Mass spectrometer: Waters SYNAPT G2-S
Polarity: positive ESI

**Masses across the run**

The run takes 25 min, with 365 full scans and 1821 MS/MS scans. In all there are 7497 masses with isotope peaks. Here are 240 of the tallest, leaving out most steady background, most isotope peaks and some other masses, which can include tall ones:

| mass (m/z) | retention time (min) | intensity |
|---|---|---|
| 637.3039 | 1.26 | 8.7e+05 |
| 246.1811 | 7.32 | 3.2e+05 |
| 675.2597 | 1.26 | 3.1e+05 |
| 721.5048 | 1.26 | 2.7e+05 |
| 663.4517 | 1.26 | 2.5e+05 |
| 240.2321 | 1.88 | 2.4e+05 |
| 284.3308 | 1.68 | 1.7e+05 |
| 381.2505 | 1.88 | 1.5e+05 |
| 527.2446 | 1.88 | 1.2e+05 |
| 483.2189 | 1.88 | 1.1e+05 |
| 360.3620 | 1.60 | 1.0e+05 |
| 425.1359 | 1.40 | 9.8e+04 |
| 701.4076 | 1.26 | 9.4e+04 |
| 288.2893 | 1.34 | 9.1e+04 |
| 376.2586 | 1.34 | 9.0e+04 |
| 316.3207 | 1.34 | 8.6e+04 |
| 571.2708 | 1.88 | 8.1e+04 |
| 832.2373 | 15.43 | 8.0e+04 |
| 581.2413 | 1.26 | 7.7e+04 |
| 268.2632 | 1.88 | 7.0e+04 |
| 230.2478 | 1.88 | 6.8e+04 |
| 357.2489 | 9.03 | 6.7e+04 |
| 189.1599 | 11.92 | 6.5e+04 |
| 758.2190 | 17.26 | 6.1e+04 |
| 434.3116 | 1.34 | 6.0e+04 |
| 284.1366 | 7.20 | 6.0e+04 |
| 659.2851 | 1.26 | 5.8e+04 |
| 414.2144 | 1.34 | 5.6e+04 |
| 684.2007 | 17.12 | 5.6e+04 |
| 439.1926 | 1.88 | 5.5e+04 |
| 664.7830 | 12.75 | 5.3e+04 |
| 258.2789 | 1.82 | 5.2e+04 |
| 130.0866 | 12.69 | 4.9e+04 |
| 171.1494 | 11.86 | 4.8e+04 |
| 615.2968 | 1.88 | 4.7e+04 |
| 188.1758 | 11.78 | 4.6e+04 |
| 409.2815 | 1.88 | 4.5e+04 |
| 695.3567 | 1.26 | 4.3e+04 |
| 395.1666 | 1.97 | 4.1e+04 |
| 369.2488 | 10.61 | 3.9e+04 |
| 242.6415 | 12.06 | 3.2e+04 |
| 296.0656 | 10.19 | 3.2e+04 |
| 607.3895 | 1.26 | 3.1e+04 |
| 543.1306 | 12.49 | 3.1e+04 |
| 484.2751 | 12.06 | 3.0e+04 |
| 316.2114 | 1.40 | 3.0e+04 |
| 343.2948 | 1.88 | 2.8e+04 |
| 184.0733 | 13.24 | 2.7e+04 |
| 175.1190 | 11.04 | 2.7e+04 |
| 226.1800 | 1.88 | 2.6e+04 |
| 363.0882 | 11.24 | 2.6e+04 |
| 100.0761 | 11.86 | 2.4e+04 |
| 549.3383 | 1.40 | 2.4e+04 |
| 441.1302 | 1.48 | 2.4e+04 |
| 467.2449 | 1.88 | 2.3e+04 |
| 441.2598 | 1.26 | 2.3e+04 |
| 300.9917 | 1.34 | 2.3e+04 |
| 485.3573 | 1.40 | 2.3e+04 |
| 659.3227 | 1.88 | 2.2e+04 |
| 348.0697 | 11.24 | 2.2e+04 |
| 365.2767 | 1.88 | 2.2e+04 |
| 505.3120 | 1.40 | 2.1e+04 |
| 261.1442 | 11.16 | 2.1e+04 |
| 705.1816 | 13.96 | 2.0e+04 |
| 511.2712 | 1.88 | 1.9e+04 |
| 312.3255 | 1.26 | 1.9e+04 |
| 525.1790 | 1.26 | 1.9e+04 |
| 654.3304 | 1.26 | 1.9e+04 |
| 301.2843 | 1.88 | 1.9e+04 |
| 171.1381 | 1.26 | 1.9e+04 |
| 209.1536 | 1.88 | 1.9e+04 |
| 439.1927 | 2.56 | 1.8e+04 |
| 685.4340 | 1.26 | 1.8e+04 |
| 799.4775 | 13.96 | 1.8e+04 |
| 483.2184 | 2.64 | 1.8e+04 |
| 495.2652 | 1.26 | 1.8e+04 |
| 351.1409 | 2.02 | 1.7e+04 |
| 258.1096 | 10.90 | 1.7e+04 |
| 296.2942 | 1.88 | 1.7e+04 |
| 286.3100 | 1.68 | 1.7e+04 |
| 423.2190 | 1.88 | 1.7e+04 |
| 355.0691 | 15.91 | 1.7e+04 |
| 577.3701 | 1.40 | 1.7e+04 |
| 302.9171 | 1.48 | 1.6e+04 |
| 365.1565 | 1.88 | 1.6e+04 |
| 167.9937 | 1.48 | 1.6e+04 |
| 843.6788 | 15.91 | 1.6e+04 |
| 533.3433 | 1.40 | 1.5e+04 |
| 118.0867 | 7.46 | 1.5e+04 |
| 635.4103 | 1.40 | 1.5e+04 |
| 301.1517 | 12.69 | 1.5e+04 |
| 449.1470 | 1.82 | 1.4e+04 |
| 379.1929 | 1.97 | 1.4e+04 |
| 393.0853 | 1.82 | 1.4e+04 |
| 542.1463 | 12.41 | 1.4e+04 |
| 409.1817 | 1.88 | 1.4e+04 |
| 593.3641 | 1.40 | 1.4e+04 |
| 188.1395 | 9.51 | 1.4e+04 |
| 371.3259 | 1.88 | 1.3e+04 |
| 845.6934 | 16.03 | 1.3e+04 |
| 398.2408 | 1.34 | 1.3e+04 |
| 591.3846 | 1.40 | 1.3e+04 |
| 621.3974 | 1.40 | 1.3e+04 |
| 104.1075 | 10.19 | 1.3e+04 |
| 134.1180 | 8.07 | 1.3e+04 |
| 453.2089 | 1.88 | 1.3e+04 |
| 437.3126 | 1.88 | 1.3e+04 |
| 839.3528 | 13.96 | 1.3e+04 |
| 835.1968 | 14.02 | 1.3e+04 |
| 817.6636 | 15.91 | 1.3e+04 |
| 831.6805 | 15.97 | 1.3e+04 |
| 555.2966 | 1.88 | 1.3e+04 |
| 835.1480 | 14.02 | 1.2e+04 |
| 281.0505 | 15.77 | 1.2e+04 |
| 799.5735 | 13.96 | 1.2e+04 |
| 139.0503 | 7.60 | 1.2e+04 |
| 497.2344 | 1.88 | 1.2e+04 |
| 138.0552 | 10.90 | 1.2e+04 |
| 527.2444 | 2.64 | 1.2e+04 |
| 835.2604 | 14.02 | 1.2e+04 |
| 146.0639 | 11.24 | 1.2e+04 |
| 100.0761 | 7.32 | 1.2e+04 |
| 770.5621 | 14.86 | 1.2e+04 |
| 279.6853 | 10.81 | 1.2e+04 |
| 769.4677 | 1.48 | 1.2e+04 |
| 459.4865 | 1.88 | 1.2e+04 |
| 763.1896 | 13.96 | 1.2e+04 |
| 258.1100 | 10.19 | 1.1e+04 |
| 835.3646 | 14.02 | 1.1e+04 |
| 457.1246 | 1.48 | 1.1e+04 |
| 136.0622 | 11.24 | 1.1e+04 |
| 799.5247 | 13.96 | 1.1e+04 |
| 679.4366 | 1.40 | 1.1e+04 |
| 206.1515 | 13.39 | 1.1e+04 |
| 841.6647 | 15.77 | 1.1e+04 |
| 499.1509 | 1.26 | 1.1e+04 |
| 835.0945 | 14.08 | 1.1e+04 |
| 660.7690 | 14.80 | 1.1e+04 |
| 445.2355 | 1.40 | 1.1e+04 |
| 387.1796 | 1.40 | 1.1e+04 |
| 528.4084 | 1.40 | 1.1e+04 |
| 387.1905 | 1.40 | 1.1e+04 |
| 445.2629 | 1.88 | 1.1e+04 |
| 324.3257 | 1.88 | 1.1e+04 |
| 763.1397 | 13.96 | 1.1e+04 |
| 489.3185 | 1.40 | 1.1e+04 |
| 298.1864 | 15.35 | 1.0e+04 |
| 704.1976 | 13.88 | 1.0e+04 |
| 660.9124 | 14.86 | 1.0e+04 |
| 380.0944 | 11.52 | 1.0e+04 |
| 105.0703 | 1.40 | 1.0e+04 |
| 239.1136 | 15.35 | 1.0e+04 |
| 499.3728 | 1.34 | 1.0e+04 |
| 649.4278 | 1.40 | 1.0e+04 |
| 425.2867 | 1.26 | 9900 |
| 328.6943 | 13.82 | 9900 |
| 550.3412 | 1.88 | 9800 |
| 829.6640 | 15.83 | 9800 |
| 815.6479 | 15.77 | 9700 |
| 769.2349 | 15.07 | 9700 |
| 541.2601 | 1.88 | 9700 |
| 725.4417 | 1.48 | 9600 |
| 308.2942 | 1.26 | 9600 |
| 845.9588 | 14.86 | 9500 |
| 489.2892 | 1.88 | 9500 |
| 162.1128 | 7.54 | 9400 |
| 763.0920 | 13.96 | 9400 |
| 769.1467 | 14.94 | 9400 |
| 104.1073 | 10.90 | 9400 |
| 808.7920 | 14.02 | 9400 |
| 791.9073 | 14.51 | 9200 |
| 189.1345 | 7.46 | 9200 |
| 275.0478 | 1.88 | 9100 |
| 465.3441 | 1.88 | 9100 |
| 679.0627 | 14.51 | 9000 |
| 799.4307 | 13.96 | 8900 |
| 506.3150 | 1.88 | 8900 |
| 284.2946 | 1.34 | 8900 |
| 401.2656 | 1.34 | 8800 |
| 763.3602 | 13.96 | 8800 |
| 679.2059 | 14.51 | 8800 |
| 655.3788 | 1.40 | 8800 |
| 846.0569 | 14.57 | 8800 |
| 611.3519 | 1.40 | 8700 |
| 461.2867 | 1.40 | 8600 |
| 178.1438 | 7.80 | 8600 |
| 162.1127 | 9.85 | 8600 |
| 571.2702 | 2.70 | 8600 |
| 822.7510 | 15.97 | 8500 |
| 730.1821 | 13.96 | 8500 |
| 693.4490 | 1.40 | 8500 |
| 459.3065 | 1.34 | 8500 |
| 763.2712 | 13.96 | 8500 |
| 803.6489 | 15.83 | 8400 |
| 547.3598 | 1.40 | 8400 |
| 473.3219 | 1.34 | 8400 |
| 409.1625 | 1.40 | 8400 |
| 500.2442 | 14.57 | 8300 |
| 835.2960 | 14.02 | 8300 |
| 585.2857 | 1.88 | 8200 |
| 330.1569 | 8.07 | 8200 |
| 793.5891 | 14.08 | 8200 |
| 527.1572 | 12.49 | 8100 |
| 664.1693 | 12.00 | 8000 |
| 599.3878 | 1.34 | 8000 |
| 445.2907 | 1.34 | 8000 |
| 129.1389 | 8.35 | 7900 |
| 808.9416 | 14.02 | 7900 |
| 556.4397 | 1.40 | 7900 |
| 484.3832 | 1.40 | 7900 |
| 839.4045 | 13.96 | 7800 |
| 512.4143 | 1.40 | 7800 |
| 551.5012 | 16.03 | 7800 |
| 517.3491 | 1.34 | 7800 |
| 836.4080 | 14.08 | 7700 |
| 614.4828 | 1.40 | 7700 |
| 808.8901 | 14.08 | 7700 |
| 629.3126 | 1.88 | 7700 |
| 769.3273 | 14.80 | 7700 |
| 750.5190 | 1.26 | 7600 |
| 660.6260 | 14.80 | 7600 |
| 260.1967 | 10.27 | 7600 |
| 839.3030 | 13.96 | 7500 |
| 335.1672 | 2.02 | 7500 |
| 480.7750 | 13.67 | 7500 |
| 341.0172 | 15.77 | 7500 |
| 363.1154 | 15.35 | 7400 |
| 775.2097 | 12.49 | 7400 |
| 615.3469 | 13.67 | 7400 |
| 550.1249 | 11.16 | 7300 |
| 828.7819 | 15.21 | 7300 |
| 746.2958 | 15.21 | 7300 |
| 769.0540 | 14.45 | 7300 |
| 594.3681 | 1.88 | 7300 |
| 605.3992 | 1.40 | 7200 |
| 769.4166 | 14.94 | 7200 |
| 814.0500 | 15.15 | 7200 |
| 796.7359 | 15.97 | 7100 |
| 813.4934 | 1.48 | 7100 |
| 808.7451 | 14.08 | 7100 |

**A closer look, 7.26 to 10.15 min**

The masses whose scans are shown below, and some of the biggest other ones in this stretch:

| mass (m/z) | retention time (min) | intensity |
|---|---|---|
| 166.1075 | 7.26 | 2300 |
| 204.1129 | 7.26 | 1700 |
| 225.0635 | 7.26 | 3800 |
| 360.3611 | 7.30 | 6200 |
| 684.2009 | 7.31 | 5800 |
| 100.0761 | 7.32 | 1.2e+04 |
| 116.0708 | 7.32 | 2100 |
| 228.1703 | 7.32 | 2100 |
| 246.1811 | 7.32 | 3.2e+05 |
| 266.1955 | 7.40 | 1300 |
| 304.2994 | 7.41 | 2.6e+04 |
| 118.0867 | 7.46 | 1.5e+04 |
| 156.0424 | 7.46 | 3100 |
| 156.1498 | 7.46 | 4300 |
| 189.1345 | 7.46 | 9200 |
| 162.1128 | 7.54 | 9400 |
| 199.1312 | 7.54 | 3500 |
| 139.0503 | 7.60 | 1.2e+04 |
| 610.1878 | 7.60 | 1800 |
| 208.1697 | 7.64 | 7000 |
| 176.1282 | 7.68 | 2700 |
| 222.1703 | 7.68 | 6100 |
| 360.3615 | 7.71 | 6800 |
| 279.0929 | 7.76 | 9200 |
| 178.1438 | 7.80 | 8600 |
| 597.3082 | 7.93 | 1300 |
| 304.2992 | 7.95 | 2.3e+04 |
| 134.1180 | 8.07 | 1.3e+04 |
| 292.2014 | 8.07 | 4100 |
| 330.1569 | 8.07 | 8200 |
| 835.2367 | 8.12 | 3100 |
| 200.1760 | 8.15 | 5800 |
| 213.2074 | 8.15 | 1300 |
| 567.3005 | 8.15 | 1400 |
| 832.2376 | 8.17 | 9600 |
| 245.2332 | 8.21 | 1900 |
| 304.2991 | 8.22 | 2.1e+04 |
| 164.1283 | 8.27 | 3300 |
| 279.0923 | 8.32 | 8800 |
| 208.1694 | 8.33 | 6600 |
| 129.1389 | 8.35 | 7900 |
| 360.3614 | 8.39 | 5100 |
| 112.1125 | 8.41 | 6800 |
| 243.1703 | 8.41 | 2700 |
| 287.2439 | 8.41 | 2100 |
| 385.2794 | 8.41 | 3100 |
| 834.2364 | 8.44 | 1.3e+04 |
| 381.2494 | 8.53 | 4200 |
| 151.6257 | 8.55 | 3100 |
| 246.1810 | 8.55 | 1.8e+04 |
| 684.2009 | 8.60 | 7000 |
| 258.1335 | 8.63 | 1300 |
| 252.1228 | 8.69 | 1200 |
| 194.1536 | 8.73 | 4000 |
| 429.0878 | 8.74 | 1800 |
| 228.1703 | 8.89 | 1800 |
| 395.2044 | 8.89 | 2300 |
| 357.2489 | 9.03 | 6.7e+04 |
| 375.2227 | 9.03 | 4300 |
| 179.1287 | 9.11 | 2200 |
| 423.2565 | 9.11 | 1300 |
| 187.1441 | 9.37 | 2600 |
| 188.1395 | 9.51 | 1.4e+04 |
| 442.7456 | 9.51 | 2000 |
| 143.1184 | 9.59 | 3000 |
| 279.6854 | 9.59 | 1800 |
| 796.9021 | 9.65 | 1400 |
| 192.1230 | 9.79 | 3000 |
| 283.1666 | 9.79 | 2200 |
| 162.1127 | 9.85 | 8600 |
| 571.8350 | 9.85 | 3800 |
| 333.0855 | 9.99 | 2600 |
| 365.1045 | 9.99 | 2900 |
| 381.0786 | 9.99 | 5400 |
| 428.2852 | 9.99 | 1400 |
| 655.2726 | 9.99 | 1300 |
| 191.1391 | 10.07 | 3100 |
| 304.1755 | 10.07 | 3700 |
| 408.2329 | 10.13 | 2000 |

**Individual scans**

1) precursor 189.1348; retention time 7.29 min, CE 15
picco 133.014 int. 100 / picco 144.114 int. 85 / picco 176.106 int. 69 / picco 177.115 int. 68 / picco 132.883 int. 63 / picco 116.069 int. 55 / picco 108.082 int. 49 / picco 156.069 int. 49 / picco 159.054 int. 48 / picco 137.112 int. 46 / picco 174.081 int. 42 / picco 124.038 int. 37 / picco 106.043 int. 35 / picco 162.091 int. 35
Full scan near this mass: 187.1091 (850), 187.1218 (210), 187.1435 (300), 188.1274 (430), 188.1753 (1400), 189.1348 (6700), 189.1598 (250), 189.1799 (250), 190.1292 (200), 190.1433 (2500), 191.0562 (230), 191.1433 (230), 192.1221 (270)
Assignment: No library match. No confident formula. Precursor loses CH3NO to 144.114.

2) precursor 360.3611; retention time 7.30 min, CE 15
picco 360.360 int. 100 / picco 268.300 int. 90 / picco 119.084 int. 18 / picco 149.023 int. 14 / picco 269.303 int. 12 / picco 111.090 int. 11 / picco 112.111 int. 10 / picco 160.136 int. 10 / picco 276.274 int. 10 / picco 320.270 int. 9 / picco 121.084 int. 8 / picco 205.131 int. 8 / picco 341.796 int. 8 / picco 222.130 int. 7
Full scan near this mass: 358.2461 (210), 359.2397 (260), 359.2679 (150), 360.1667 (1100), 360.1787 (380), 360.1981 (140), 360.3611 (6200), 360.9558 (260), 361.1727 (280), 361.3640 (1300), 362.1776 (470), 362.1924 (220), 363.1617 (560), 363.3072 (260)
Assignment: Tentatively Cetalkonium, CCCCCCCCCCCCCCCC[N+](C)(C)Cc1ccccc1 or a related isomer (C25H46N, [M]+). Class: Benzene and substituted derivatives. A better scan would help confirm this.
Peak formulas, by exact mass:
268.300 C18H38N+
360.360 C25H46N+ (precursor)

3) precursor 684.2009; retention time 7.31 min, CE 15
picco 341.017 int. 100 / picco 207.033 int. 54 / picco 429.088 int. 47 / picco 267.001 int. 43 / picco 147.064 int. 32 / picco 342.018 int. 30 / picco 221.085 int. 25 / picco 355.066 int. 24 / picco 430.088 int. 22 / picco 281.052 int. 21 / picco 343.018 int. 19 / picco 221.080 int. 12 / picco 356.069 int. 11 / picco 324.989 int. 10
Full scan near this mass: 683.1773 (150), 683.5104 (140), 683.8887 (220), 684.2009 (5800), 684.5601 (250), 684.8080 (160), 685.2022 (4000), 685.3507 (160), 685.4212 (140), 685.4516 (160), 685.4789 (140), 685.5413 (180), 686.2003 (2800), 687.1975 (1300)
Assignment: Reads as siloxane background ion.

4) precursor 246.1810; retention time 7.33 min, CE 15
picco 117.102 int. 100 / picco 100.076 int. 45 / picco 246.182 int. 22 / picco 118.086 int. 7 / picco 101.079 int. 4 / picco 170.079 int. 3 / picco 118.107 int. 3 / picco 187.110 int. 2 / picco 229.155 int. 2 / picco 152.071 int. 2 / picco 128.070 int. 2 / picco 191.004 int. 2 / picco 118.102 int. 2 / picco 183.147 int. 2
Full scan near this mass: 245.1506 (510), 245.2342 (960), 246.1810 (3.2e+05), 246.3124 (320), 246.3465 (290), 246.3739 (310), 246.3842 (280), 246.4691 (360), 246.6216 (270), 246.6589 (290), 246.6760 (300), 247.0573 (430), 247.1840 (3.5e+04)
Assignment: Best ion formula, uncertain: C11H24N3O3+. The call may need more than this one scan.
Candidates for C11H24N3O3 [M]+, with the chance of each:
C[N+](C)(C)CC(=O)NCCCCC(N)C(=O)O (0.13)
C[N+](C)(C)CC(=O)NC(CCCCN)C(=O)O (in silico) (0.03)
not listed (0.84)
Peak formulas, by exact mass:
100.076 C5H10NO+
117.102 C5H13N2O+
118.086 C5H12NO2+
246.182 C11H24N3O3+ (precursor)

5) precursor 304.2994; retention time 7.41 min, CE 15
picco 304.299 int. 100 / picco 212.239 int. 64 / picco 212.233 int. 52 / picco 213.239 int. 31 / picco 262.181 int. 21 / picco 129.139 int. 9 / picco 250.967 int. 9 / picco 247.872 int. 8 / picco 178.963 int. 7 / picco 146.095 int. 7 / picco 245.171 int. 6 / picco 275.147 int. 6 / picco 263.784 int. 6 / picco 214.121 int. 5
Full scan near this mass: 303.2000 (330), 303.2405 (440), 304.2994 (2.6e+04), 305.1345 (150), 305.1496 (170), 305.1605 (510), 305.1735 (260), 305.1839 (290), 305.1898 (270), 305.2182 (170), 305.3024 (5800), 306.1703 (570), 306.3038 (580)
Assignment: Best ion formula, uncertain: C21H38N+.

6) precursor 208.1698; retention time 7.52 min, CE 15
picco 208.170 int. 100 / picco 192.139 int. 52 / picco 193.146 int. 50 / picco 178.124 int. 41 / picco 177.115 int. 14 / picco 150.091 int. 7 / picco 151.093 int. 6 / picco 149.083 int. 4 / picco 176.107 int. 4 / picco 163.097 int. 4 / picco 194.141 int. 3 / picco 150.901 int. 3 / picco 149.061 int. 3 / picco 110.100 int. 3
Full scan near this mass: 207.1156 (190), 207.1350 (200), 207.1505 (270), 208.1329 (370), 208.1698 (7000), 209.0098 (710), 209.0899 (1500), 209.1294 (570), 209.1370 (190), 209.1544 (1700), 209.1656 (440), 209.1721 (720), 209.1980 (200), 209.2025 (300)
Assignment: Best ion formula, uncertain: C13H22NO+.
Candidates for C13H21NO [M+H]+, with the chance of each:
CC(C)(C)c1ccc(O)c(C(C)(C)C)n1 (in silico) (0.13)
not listed (0.87)
Peak formulas, by exact mass:
150.091 C9H12NO+
192.139 C12H18NO+
193.146 C12H19NO+•
208.170 C13H22NO+ (precursor)

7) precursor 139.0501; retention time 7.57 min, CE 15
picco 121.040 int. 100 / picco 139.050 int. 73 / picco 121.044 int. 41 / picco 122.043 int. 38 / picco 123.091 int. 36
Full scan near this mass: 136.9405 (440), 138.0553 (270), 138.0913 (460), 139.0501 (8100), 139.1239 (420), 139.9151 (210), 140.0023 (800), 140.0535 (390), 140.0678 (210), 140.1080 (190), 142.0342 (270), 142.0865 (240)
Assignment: Likely formula C6H6N2O2 ([M+H]+, ion C6H7N2O2+).

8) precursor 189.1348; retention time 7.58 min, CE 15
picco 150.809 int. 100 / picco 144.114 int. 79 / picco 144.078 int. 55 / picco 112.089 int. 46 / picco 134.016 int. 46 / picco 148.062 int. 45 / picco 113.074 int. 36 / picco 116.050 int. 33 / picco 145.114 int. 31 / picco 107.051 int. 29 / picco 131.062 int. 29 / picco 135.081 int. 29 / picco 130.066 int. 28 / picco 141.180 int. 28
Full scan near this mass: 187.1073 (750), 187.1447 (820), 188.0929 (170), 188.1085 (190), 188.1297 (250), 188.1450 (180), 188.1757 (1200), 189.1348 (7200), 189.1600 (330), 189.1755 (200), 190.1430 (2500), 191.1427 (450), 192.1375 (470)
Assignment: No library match. No confident formula. Precursor loses CH3NO to 144.114, C2H7N to 144.078.

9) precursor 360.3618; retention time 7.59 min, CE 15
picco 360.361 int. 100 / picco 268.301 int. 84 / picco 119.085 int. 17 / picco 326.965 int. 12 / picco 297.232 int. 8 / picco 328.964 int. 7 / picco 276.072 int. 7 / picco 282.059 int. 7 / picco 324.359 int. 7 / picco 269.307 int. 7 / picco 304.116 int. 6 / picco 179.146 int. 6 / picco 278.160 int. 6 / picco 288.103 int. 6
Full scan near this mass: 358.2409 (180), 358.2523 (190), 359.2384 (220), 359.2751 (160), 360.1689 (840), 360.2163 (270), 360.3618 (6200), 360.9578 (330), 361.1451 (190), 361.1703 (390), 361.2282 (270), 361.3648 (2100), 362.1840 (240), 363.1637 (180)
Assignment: Best ion formula, uncertain: C25H46N+.

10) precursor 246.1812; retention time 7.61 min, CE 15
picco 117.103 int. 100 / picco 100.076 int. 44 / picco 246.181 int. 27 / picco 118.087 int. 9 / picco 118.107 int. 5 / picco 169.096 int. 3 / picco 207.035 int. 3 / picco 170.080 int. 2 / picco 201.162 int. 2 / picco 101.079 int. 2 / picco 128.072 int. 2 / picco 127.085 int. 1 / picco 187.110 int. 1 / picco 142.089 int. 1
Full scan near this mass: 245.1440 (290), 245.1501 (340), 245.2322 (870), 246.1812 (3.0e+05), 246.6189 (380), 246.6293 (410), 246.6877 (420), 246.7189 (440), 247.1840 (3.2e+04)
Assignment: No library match. Formula candidates: C11H24N3O3+, score 0.13. Fragments with one fitting formula: 117.103 C5H13N2O+, 100.076 C5H10NO+.

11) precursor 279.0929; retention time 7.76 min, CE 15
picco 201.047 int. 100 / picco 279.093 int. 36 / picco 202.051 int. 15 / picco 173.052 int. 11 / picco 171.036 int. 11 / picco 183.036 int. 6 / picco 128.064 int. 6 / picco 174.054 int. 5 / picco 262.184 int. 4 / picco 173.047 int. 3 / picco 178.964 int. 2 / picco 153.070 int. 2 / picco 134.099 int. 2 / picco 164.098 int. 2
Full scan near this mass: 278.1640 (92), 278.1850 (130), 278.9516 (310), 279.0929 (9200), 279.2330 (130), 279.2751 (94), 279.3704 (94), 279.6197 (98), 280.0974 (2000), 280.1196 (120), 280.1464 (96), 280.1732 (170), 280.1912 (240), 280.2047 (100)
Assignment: Tentatively Triphenylphosphine oxide, O=P(c1ccccc1)(c1ccccc1)c1ccccc1 (C18H15OP, [M+H]+). Class: Benzene and substituted derivatives. A better scan would help confirm this.
Candidates for C18H15OP [M+H]+, with the chance of each:
Triphenylphosphine oxide, O=P(c1ccccc1)(c1ccccc1)c1ccccc1 (0.52)
not listed (0.48)
Peak formulas, by exact mass:
201.047 C12H10OP+
279.093 C18H16OP+ (precursor)

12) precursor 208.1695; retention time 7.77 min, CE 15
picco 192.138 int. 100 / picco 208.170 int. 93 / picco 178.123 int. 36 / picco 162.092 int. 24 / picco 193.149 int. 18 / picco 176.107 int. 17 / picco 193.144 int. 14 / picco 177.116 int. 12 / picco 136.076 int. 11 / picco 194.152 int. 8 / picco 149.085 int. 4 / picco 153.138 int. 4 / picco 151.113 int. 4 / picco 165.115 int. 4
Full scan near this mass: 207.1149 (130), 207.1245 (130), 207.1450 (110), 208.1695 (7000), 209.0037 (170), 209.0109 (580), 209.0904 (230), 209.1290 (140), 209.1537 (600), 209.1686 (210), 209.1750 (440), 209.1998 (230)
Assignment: Best ion formula, uncertain: C13H22NO+. A better scan would help confirm this.
Peak formulas, by exact mass:
136.076 C8H10NO+
178.123 C11H16NO+
192.138 C12H18NO+
208.170 C13H22NO+ (precursor)

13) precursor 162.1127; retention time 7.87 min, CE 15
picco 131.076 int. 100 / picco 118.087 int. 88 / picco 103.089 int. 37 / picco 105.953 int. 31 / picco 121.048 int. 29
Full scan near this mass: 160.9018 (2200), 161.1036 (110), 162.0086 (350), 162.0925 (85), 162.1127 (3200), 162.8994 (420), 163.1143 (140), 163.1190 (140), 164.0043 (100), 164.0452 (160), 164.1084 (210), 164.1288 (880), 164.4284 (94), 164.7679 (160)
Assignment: Best ion formula, uncertain: C7H16NO3+. A better scan would help confirm this. Much of the strong signal is not assigned to this ion.

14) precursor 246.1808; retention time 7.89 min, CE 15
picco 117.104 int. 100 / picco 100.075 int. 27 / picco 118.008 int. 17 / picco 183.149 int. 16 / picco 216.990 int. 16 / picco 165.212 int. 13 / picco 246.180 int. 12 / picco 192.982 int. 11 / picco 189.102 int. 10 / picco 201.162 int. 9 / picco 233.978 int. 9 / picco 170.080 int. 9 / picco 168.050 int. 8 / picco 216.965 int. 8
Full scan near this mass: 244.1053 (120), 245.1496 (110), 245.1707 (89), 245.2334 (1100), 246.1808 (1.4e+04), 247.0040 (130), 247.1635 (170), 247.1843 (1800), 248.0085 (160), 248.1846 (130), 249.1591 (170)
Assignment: Best ion formula, uncertain: C11H24N3O3+. This ion alone may not settle the call. Much of the strong signal is not assigned to this ion.

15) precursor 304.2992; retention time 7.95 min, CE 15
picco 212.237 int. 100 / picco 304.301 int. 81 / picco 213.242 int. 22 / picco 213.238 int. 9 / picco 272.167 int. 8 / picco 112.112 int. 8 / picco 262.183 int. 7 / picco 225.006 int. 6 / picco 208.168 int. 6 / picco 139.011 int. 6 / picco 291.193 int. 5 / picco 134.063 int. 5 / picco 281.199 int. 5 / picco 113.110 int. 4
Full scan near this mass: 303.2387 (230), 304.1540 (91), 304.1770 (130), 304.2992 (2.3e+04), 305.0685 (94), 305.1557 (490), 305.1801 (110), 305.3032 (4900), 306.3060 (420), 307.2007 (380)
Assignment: Tentatively Benzododecinium, CCCCCCCCCCCC[N+](C)(C)Cc1ccccc1 or a related isomer (C21H38N, [M]+). Class: Benzene and substituted derivatives.
Candidates for C21H38N [M]+, with the chance of each:
Benzododecinium, CCCCCCCCCCCC[N+](C)(C)Cc1ccccc1 (0.34)
not listed (0.66)
Peak formulas, by exact mass:
112.112 C7H14N+
212.237 C14H30N+
304.301 C21H38N+ (precursor)

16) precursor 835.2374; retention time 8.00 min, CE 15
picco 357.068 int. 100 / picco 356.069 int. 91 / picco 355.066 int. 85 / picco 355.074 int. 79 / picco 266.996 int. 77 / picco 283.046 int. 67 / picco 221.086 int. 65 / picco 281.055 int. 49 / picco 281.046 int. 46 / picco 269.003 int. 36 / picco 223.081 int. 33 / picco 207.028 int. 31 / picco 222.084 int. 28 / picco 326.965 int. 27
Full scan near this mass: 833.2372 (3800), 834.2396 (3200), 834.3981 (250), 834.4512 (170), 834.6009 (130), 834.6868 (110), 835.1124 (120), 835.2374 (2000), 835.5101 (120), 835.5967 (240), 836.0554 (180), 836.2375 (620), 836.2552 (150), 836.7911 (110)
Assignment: Reads as siloxane background ion. The spectrum may be mixed.

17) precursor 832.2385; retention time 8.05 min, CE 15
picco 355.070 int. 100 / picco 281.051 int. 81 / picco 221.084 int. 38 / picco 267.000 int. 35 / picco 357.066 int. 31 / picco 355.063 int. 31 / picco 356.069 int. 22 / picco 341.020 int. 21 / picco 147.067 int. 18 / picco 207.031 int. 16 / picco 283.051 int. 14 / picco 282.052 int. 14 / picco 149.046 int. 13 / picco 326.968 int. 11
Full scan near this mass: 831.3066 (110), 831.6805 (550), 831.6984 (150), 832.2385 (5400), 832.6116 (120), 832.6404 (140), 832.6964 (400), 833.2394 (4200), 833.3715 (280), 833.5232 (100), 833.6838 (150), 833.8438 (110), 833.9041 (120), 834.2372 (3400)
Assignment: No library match. No confident formula. Fragments with one fitting formula: 149.046 C6H5N4O+, 147.067 C7H7N4+.

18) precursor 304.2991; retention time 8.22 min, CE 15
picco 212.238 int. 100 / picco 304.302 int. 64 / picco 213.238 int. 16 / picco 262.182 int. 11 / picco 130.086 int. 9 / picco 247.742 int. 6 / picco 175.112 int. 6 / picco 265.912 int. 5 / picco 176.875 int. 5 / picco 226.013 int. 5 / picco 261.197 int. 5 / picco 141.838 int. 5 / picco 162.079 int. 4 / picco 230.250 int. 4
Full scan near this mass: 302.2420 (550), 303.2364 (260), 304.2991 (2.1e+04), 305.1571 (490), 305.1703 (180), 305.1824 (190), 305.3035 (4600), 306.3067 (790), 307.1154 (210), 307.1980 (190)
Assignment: Tentatively Benzododecinium, CCCCCCCCCCCC[N+](C)(C)Cc1ccccc1 or a related isomer (C21H38N, [M]+).
Candidates for C21H38N [M]+, with the chance of each:
Benzododecinium, CCCCCCCCCCCC[N+](C)(C)Cc1ccccc1 (0.25)
not listed (0.75)
Peak formulas, by exact mass:
212.238 C14H30N+
304.302 C21H38N+ (precursor)

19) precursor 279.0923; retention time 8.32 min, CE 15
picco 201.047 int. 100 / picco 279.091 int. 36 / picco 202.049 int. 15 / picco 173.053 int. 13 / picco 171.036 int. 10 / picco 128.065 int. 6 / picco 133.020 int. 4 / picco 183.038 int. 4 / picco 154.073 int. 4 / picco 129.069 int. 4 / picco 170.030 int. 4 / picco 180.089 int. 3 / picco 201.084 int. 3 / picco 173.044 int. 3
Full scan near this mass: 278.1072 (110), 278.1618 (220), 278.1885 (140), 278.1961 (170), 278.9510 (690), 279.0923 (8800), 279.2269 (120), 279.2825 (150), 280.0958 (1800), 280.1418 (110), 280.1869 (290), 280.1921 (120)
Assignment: Tentatively Triphenylphosphine oxide, O=P(c1ccccc1)(c1ccccc1)c1ccccc1 (C18H15OP, [M+H]+). Class: Benzene and substituted derivatives. A better scan would help confirm this.
Candidates for C18H15OP [M+H]+, with the chance of each:
Triphenylphosphine oxide, O=P(c1ccccc1)(c1ccccc1)c1ccccc1 (0.54)
5-phenyl-8,9-dihydrobenzo[b]phosphindole 5-oxide, O=P1(c2ccccc2)C2=C(CCC=C2)c2ccccc21 (0.06)
2-diphenylphosphanylphenol, Oc1ccccc1P(c1ccccc1)c1ccccc1 (0.05)
not listed (0.35)
Peak formulas, by exact mass:
201.047 C12H10OP+
279.091 C18H16OP+ (precursor)

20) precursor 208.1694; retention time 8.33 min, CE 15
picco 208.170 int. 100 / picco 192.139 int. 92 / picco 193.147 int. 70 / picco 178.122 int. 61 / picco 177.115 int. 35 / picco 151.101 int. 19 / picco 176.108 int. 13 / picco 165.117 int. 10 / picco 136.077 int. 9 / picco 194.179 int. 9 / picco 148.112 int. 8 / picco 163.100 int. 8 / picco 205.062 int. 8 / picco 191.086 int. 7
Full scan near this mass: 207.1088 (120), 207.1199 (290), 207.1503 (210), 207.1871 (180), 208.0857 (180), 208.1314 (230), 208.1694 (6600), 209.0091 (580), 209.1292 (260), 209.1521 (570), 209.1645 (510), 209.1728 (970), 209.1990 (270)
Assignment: Best ion formula, uncertain: C13H22NO+.
Candidates for C13H21NO [M+H]+, with the chance of each:
CC(C)(C)c1ccc(O)c(C(C)(C)C)n1 (in silico) (0.13)
not listed (0.87)
Peak formulas, by exact mass:
148.112 C10H14N+
178.122 C11H16NO+
192.139 C12H18NO+
193.147 C12H19NO+•
208.170 C13H22NO+ (precursor)

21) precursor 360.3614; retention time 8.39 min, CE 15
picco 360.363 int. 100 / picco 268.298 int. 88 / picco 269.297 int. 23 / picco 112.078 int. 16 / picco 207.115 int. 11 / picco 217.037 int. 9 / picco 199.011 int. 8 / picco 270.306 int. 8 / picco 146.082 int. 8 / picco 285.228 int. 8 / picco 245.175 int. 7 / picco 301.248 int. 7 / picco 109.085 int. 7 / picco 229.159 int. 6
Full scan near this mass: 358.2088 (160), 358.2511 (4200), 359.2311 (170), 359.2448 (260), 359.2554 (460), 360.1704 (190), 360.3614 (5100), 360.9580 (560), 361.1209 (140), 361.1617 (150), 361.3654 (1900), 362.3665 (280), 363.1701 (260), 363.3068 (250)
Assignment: The ion is C25H46N+. A better scan would help confirm this.

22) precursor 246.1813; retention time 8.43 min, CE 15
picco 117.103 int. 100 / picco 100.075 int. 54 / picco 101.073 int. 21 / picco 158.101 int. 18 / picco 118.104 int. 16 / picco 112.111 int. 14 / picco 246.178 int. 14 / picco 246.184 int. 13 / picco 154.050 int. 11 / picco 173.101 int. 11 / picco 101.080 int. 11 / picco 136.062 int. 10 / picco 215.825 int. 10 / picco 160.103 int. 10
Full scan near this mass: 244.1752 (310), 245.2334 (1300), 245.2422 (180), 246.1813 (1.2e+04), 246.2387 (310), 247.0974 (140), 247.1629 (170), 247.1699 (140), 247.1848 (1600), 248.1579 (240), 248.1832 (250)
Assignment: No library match. No confident formula. Fragments with one fitting formula: 100.075 C5H10NO+.

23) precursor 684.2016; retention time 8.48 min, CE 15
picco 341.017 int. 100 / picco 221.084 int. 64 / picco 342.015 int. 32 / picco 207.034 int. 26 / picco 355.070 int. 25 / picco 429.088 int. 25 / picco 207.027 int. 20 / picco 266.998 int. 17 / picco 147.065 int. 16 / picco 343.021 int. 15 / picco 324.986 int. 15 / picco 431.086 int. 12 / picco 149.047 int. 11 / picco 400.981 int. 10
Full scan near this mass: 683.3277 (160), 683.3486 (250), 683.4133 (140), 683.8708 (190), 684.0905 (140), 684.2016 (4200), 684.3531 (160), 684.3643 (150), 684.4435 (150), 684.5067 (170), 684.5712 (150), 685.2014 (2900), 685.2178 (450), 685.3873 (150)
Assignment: Reads as siloxane background ion.

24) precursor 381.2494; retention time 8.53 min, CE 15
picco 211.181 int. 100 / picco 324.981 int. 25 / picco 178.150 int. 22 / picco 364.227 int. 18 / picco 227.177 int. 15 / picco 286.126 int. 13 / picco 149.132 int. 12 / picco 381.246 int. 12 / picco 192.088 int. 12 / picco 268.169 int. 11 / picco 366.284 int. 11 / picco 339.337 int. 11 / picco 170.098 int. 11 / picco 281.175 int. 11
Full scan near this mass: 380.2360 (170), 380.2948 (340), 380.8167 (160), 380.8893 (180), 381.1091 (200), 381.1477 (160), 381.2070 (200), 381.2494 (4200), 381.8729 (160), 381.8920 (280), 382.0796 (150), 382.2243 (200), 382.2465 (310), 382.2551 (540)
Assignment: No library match. Formula candidates: C19H33N4O4+, score 0.52. If right, neutral C19H32N4O4, [M+H]+. Under C19H33N4O4+: fragment formulas: 281.175 C16H25O4+, 268.169 C18H22NO+, 227.177 C12H23N2O2+, 211.181 C12H23N2O+, 149.132 C11H17+.

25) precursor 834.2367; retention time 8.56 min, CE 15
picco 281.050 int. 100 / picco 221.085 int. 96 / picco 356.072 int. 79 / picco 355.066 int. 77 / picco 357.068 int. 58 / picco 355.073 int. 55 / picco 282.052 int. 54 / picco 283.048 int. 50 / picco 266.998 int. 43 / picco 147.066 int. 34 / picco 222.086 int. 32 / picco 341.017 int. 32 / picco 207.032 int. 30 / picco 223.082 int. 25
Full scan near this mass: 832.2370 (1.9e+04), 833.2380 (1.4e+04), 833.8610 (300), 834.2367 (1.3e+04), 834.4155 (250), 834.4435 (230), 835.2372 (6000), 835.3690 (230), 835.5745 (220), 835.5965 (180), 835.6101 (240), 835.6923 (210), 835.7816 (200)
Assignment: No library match. No confident formula. Fragments with one fitting formula: 147.066 C7H7N4+.

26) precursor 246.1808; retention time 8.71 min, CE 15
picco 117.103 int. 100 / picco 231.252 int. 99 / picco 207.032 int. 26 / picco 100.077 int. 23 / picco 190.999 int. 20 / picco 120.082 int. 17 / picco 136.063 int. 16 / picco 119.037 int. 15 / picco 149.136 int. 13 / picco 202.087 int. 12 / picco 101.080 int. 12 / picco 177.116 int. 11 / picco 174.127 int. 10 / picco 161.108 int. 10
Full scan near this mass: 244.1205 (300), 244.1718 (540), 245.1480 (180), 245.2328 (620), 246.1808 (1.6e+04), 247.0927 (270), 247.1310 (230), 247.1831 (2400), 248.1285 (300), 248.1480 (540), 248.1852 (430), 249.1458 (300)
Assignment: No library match. No confident formula.

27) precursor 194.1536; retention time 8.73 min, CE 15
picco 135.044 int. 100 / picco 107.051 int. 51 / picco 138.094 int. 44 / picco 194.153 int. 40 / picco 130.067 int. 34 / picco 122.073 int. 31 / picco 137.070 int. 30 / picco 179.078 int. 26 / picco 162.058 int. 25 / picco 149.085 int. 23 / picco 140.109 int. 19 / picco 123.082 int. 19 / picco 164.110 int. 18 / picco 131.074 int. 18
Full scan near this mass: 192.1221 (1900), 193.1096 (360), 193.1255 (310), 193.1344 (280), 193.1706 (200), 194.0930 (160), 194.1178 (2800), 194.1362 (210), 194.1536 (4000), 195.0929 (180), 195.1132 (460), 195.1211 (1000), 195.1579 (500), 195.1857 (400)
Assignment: Best ion formula, uncertain: C12H20NO+. Much of the strong signal is not assigned to this ion. The spectrum may be mixed.

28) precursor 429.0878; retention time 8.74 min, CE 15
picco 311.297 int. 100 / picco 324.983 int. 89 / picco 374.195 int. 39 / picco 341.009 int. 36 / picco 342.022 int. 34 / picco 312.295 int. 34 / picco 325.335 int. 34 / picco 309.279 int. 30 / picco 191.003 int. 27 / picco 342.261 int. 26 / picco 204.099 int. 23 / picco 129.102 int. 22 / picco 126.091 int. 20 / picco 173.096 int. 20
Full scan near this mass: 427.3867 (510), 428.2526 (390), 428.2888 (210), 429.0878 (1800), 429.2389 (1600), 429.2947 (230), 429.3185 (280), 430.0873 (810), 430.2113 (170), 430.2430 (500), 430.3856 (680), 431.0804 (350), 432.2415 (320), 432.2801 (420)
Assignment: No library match. No confident formula. Fragments with one fitting formula: 129.102 C6H13N2O+, 126.091 C7H12NO+. The spectrum may be mixed.

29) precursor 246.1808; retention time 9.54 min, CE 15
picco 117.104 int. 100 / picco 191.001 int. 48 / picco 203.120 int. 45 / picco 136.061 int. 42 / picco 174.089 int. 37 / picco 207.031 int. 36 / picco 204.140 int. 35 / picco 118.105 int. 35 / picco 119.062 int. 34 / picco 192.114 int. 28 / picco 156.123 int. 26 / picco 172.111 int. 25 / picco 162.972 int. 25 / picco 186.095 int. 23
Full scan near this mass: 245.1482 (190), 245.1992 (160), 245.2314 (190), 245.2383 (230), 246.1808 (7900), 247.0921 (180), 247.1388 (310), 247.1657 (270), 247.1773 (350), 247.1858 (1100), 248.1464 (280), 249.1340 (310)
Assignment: Best ion formula, uncertain: C11H24N3O3+. This ion alone may not settle the call. Much of the strong signal is not assigned to this ion.

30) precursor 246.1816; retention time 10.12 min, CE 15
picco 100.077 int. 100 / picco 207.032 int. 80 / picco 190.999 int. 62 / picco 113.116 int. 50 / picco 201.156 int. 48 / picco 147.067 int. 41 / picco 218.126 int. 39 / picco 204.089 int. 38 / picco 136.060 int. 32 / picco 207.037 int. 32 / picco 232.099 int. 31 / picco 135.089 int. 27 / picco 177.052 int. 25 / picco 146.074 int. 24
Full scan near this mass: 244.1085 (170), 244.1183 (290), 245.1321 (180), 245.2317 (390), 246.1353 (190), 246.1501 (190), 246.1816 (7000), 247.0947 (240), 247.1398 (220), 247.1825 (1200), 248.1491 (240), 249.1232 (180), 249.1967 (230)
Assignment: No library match. No confident formula.

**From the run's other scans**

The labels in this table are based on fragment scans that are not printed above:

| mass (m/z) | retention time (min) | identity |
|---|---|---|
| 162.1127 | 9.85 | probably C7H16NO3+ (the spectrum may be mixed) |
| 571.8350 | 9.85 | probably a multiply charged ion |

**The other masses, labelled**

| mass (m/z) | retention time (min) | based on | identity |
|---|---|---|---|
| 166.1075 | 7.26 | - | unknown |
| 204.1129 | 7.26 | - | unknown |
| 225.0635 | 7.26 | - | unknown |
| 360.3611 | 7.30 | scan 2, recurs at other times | tentatively Cetalkonium or an isomer, C25H46N [M]+, usually a lab contaminant (perhaps background, or a peak's tail) |
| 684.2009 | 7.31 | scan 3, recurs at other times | probably a siloxane background ion (perhaps background, or a peak's tail) |
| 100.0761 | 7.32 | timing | probably an in-source fragment of the molecule that gives 246.1811 (tentatively C11H24N3O3+) |
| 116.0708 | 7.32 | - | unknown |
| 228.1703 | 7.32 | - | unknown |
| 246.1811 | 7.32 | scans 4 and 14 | tentatively C11H24N3O3+ |
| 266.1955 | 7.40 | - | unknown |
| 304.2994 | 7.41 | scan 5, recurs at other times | tentatively C21H38N+ (perhaps background, or a peak's tail) |
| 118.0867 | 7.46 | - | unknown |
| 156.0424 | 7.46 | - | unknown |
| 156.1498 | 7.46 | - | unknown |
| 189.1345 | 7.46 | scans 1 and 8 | unknown |
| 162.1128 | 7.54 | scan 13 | tentatively C7H16NO3+ (the spectrum may be mixed) |
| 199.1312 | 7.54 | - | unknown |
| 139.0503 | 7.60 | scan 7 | probably C6H6N2O2 [M+H]+ |
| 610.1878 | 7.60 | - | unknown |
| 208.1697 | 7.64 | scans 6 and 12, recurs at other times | tentatively C13H22NO+ (perhaps background, or a peak's tail) |
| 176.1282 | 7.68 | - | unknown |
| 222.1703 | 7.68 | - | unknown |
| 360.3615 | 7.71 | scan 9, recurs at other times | tentatively C25H46N+ (perhaps background, or a peak's tail) |
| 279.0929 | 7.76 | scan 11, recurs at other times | tentatively Triphenylphosphine oxide, C18H15OP [M+H]+, usually a lab contaminant (perhaps background, or a peak's tail) |
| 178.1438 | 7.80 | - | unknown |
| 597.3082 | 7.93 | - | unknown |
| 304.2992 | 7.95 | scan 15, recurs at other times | tentatively Benzododecinium or an isomer, C21H38N [M]+, usually a lab contaminant (perhaps background, or a peak's tail) |
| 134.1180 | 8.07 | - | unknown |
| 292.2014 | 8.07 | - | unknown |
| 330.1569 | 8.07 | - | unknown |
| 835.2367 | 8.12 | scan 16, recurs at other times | probably a siloxane background ion (perhaps background, or a peak's tail) |
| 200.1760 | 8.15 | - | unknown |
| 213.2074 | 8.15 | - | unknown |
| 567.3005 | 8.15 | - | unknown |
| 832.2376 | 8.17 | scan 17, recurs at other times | unknown (perhaps background, or a peak's tail) |
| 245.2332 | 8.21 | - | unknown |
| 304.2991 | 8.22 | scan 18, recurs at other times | tentatively Benzododecinium or an isomer, C21H38N [M]+, usually a lab contaminant (perhaps background, or a peak's tail) |
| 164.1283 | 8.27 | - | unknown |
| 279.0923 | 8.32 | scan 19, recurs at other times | tentatively Triphenylphosphine oxide, C18H15OP [M+H]+, usually a lab contaminant (perhaps background, or a peak's tail) |
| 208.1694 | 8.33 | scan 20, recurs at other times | tentatively C13H22NO+ (perhaps background, or a peak's tail) |
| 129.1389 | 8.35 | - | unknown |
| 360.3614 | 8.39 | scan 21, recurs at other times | probably C25H46N+ (perhaps background, or a peak's tail) |
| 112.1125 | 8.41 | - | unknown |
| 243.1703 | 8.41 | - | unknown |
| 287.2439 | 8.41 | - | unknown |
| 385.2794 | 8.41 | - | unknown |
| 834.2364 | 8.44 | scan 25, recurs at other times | unknown (perhaps background, or a peak's tail) |
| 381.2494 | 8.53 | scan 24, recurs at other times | unknown (perhaps background, or a peak's tail) |
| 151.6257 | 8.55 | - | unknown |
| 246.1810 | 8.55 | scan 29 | tentatively C11H24N3O3+ (the spectrum may be mixed) |
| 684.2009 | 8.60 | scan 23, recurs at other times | probably a siloxane background ion (perhaps background, or a peak's tail) |
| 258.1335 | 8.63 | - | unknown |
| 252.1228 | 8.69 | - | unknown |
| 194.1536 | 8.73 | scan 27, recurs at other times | tentatively C12H20NO+ (the spectrum may be mixed) (perhaps background, or a peak's tail) |
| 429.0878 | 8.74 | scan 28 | unknown |
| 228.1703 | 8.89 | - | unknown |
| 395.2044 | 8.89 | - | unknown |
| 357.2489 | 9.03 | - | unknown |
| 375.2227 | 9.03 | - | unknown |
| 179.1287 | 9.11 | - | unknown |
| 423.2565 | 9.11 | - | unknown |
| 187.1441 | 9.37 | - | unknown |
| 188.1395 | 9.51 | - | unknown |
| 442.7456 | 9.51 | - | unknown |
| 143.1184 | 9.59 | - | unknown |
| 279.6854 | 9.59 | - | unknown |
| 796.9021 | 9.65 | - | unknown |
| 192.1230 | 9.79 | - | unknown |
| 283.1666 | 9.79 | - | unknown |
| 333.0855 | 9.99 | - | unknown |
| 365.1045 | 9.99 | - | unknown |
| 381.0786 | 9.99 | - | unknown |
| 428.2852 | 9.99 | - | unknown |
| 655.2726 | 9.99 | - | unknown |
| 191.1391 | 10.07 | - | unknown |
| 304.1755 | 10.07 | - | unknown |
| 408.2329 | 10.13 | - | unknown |